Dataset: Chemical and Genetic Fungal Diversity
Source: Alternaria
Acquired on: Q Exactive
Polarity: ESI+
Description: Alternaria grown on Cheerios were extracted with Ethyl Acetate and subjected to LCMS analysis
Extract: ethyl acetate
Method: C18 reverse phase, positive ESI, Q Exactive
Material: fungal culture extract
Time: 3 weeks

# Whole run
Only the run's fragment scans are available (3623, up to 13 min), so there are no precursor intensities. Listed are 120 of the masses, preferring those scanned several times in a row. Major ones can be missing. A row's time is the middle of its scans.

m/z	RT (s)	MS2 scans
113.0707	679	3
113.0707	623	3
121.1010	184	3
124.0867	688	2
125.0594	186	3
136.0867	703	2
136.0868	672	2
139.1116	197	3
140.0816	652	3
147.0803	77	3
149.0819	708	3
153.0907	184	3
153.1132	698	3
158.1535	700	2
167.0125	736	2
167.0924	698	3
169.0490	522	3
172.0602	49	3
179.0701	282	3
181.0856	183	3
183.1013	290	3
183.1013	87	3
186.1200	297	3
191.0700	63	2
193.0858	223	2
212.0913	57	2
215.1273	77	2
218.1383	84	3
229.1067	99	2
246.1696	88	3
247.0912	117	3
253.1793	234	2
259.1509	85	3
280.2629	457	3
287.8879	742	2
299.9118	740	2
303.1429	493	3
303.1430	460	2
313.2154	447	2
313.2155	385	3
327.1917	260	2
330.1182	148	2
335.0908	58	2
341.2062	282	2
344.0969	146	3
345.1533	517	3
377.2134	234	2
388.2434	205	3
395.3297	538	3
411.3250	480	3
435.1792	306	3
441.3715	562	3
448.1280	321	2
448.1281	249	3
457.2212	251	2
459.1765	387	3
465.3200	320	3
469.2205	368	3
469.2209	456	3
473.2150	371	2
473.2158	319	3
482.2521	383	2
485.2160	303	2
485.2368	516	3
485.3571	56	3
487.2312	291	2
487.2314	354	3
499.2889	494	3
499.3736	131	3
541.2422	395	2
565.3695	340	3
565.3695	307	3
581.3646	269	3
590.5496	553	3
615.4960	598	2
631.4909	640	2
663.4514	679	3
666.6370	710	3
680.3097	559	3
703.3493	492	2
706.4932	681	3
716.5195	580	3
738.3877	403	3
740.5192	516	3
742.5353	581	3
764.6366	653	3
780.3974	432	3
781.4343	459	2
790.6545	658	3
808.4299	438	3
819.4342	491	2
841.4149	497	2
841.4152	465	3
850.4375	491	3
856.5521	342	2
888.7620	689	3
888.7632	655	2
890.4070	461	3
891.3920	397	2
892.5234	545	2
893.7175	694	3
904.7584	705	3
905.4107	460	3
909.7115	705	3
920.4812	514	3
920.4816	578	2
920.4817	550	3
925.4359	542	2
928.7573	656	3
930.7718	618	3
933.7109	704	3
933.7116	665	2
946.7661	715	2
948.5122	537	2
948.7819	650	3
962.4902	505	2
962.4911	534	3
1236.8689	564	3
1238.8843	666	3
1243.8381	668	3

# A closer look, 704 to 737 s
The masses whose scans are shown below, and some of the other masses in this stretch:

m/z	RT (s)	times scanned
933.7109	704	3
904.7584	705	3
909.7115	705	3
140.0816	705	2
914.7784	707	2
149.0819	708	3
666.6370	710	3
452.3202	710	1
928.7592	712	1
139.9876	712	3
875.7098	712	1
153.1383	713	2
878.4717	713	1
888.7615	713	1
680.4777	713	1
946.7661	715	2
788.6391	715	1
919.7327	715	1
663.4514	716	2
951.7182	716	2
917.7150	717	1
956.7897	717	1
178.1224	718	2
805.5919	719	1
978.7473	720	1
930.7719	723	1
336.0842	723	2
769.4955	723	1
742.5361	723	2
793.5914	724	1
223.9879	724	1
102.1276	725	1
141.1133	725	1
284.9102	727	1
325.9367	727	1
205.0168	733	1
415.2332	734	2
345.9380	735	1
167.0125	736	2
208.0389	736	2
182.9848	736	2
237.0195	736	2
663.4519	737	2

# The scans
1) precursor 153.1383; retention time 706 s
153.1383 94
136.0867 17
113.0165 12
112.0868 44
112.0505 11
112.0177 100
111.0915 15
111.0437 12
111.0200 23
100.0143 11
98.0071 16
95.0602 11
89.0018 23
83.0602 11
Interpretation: Ion formula C9H17N2+; adduct and structure open. Another ion of the same compound would help confirm this. Much of the strong signal is not assigned to this ion.

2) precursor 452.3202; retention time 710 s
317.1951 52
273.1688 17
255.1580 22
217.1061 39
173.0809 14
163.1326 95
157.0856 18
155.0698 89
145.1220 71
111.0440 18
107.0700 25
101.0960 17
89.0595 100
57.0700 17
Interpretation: Tentatively Bis[2-(2-butoxyethoxy)ethyl] hexandioate, CCCCOCCOCCOC(=O)CCCCC(=O)OCCOCCOCCCC (C22H42O8, [M+NH4]+). Confidence 0.70.
Assigned peaks:
- 217.1061: C10H17O5+
- 173.0809: C8H13O4+
- 163.1326: C8H19O3+
- 157.0856: C8H13O3+
- 155.0698: C8H11O3+
- 145.1220: C8H17O2+
- 111.0440: C6H7O2+
- 107.0700: C4H11O3+
- 101.0960: C6H13O+
- 89.0595: C4H9O2+
- 57.0700: C4H9+
Candidates for C22H42O8 [M+NH4]+, with the chance of each:
- Bis[2-(2-butoxyethoxy)ethyl] hexandioate, CCCCOCCOCCOC(=O)CCCCC(=O)OCCOCCOCCCC: 0.70
- bis[2-(2-butoxyethoxy)ethyl] 2-propylpropanedioate, CCCCOCCOCCOC(=O)C(CCC)C(=O)OCCOCCOCCCC: 0.03
- not listed: 0.27

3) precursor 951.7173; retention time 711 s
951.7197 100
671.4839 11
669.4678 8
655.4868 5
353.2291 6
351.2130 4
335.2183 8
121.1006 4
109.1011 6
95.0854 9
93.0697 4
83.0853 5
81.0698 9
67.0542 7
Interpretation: By mass alone: 121.1006 C9H13+, 109.1011 C8H13+, 95.0854 C7H11+, 93.0697 C7H9+, 83.0853 C6H11+, 81.0698 C6H9+, 67.0542 C5H7+.

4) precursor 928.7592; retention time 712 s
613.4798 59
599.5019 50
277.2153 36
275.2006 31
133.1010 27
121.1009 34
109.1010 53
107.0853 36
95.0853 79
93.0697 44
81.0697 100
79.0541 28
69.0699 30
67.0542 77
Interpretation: Ion formula probably C57H102NO8+.
Assigned peaks:
- 613.4798: C39H65O5+
- 599.5019: C39H67O4+
- 277.2153: C18H29O2+
- 275.2006: C18H27O2+
- 133.1010: C10H13+
- 121.1009: C9H13+
- 109.1010: C8H13+
- 107.0853: C8H11+
- 95.0853: C7H11+
- 93.0697: C7H9+
- 81.0697: C6H9+
- 79.0541: C6H7+
- 69.0699: C5H9+
- 67.0542: C5H7+

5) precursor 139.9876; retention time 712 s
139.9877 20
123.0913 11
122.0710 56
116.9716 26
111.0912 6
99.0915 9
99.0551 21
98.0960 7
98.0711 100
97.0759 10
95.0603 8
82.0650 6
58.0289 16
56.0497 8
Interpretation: Unassigned.

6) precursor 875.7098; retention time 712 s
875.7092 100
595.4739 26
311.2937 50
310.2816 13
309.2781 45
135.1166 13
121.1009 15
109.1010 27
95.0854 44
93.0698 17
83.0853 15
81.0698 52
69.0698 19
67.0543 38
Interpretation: By mass alone: 135.1166 C10H15+, 121.1009 C9H13+, 109.1010 C8H13+, 95.0854 C7H11+, 93.0698 C7H9+, 83.0853 C6H11+, 81.0698 C6H9+, 69.0698 C5H9+, 67.0543 C5H7+.

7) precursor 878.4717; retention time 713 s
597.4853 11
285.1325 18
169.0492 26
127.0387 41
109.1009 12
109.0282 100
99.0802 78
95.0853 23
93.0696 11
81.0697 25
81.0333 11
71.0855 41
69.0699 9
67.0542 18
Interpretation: Ion formula probably C42H72NO18+. Confidence 0.56.
Assigned peaks:
- 597.4853: C39H65O4+
- 285.1325: C14H21O6+
- 169.0492: C8H9O4+
- 127.0387: C6H7O3+
- 109.1009: C8H13+
- 109.0282: C6H5O2+
- 99.0802: C6H11O+
- 95.0853: C7H11+
- 93.0696: C7H9+
- 81.0697: C6H9+
- 81.0333: C5H5O+
- 71.0855: C5H11+
- 69.0699: C5H9+
- 67.0542: C5H7+

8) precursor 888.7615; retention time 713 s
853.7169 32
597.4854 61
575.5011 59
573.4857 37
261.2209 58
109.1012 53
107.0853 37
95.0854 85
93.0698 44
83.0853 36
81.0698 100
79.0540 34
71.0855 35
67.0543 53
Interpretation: Ion formula probably C55H102NO7+.
Assigned peaks:
- 575.5011: C37H67O4+
- 573.4857: C37H65O4+
- 261.2209: C18H29O+
- 109.1012: C8H13+
- 107.0853: C8H11+
- 95.0854: C7H11+
- 93.0698: C7H9+
- 83.0853: C6H11+
- 81.0698: C6H9+
- 79.0540: C6H7+
- 71.0855: C5H11+
- 67.0543: C5H7+

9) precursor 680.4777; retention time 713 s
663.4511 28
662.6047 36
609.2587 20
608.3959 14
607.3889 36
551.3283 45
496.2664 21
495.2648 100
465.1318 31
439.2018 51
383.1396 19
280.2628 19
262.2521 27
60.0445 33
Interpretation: Ion formula C42H67NO4P+; adduct and structure open. Confidence 0.94. Likely class: Organic phosphoric acids and derivatives.
Assigned peaks:
- 663.4511: C42H64O4P+ (NH3 lost)
- 608.3959: C38H57O4P+•
- 607.3889: C38H56O4P+ (C4H11N lost)
- 551.3283: C34H48O4P+
- 495.2648: C30H40O4P+
- 439.2018: C26H32O4P+
- 383.1396: C22H24O4P+
- 280.2628: C18H34NO+
- 262.2521: C18H32N+

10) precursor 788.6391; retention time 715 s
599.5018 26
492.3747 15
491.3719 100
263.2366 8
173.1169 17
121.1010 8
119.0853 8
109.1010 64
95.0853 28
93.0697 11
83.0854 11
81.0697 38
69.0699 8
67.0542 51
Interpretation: Likely formula C48H82O7 ([M+NH4]+, ion C48H86NO7+). Confidence 0.92. Likely class: Glycerolipids.
Assigned peaks:
- 599.5018: C39H67O4+
- 491.3719: C30H51O5+
- 263.2366: C18H31O+
- 173.1169: C9H17O3+
- 121.1010: C9H13+
- 119.0853: C9H11+
- 109.1010: C8H13+
- 95.0853: C7H11+
- 93.0697: C7H9+
- 83.0854: C6H11+
- 81.0697: C6H9+
- 69.0699: C5H9+
- 67.0542: C5H7+

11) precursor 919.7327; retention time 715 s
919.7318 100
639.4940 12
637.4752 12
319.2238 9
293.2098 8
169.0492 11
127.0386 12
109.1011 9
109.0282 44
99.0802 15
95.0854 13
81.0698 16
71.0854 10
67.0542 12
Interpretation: Likely formula C57H100O7 ([M+Na]+, ion C57H100NaO7+). Confidence 0.70.
Assigned peaks:
- 919.7318: C57H100NaO7+ (precursor)
- 639.4940: C39H68NaO5+
- 319.2238: C18H32NaO3+
- 293.2098: C18H29O3+
- 169.0492: C8H9O4+
- 127.0386: C6H7O3+
- 109.1011: C8H13+
- 109.0282: C6H5O2+
- 99.0802: C6H11O+
- 95.0854: C7H11+
- 81.0698: C6H9+
- 71.0854: C5H11+
- 67.0542: C5H7+

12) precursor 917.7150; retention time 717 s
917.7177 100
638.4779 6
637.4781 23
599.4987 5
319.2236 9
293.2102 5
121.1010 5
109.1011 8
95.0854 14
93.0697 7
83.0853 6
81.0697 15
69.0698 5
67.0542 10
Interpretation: Likely formula C57H98O7 ([M+Na]+, ion C57H98NaO7+). Confidence 0.71.
Assigned peaks:
- 917.7177: C57H98NaO7+ (precursor)
- 637.4781: C39H66NaO5+
- 599.4987: C37H68NaO4+
- 319.2236: C18H32NaO3+
- 293.2102: C18H29O3+
- 121.1010: C9H13+
- 109.1011: C8H13+
- 95.0854: C7H11+
- 93.0697: C7H9+
- 83.0853: C6H11+
- 81.0697: C6H9+
- 69.0698: C5H9+
- 67.0542: C5H7+

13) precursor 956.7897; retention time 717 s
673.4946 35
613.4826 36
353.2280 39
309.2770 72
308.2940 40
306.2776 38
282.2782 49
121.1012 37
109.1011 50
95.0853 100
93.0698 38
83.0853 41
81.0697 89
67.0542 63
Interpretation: Ion formula probably C57H107NNaO8+. Another ion of the same compound would help confirm this. Confidence 0.88.
Assigned peaks:
- 353.2280: C18H34NaO5+
- 308.2940: C20H38NO+
- 306.2776: C20H36NO+
- 282.2782: C18H36NO+
- 121.1012: C9H13+
- 109.1011: C8H13+
- 95.0853: C7H11+
- 93.0698: C7H9+
- 83.0853: C6H11+
- 81.0697: C6H9+
- 67.0542: C5H7+

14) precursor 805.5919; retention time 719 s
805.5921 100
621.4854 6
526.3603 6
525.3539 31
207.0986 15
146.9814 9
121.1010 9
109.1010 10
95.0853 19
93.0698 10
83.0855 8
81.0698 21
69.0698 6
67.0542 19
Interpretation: By mass alone: 121.1010 C9H13+, 109.1010 C8H13+, 95.0853 C7H11+, 93.0698 C7H9+, 83.0855 C6H11+, 81.0698 C6H9+, 69.0698 C5H9+, 67.0542 C5H7+.

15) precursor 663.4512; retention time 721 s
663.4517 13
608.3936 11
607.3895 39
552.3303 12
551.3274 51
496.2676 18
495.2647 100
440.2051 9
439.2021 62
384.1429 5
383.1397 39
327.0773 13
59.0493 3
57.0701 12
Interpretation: Tris(2,4-di-tert-butylphenyl)phosphate, C42H63O4P, [M+H]+, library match (level 2). SMILES CC(C)(C)c1ccc(OP(=O)(Oc2ccc(C(C)(C)C)cc2C(C)(C)C)Oc2ccc(C(C)(C)C)cc2C(C)(C)C)c(C(C)(C)C)c1.
Assigned peaks:
- 663.4517: C42H64O4P+ (precursor)
- 607.3895: C38H56O4P+ (C4H8 lost)
- 551.3274: C34H48O4P+
- 495.2647: C30H40O4P+
- 439.2021: C26H32O4P+
- 383.1397: C22H24O4P+
- 327.0773: C18H16O4P+

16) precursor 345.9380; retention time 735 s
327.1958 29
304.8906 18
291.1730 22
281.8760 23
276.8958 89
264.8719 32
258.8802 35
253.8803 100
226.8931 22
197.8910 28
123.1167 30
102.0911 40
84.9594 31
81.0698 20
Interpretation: By mass alone: 123.1167 C9H15+, 102.0911 C5H12NO+, 81.0698 C6H9+.

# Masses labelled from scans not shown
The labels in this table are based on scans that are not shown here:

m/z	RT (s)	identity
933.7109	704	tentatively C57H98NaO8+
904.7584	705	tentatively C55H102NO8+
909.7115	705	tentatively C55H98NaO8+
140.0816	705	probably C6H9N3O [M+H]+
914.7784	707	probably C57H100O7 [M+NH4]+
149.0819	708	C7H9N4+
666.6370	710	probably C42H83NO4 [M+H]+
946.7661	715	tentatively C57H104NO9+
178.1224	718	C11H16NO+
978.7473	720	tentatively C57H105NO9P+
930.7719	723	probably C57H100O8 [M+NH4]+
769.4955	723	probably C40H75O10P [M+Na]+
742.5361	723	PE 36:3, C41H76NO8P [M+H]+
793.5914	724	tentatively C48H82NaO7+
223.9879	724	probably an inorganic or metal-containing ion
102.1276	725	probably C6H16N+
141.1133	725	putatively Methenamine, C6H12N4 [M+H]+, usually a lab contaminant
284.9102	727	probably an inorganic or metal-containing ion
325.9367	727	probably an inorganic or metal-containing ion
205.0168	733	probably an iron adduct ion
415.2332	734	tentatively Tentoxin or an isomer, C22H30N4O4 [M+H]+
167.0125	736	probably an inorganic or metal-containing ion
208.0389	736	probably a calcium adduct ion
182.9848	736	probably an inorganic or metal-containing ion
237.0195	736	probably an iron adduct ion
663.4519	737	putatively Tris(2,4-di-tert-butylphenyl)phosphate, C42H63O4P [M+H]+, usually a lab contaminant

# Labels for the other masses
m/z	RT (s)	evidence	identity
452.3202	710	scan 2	tentatively Bis[2-(2-butoxyethoxy)ethyl] hexandioate, C22H42O8 [M+NH4]+, usually a lab contaminant
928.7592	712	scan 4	tentatively C57H102NO8+
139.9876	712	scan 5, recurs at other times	unlabelled (perhaps background, or a peak's tail)
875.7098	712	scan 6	unlabelled
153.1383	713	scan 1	probably C9H17N2+ (the spectrum may be mixed)
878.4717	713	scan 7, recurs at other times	tentatively C42H72NO18+ (perhaps background, or a peak's tail)
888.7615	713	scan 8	tentatively C55H102NO7+
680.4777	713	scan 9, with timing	probably [M+NH4]+ of the molecule that gives 663.4514 (putatively Tris(2,4-di-tert-butylphenyl)phosphate), usually a lab contaminant
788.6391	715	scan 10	probably C48H82O7 [M+NH4]+
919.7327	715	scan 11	probably C57H100O7 [M+Na]+
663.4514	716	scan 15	putatively Tris(2,4-di-tert-butylphenyl)phosphate, C42H63O4P [M+H]+, usually a lab contaminant
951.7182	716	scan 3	unlabelled
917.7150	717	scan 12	probably C57H98O7 [M+Na]+
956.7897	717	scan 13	tentatively C57H107NNaO8+
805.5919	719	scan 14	unlabelled
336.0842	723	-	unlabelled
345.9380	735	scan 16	unlabelled

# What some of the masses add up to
- At 716 s, 2 masses probably come from one molecule, putatively Tris(2,4-di-tert-butylphenyl)phosphate (C42H63O4P), usually a lab contaminant: 663.4514 [M+H]+ and 680.4777 [M+NH4]+.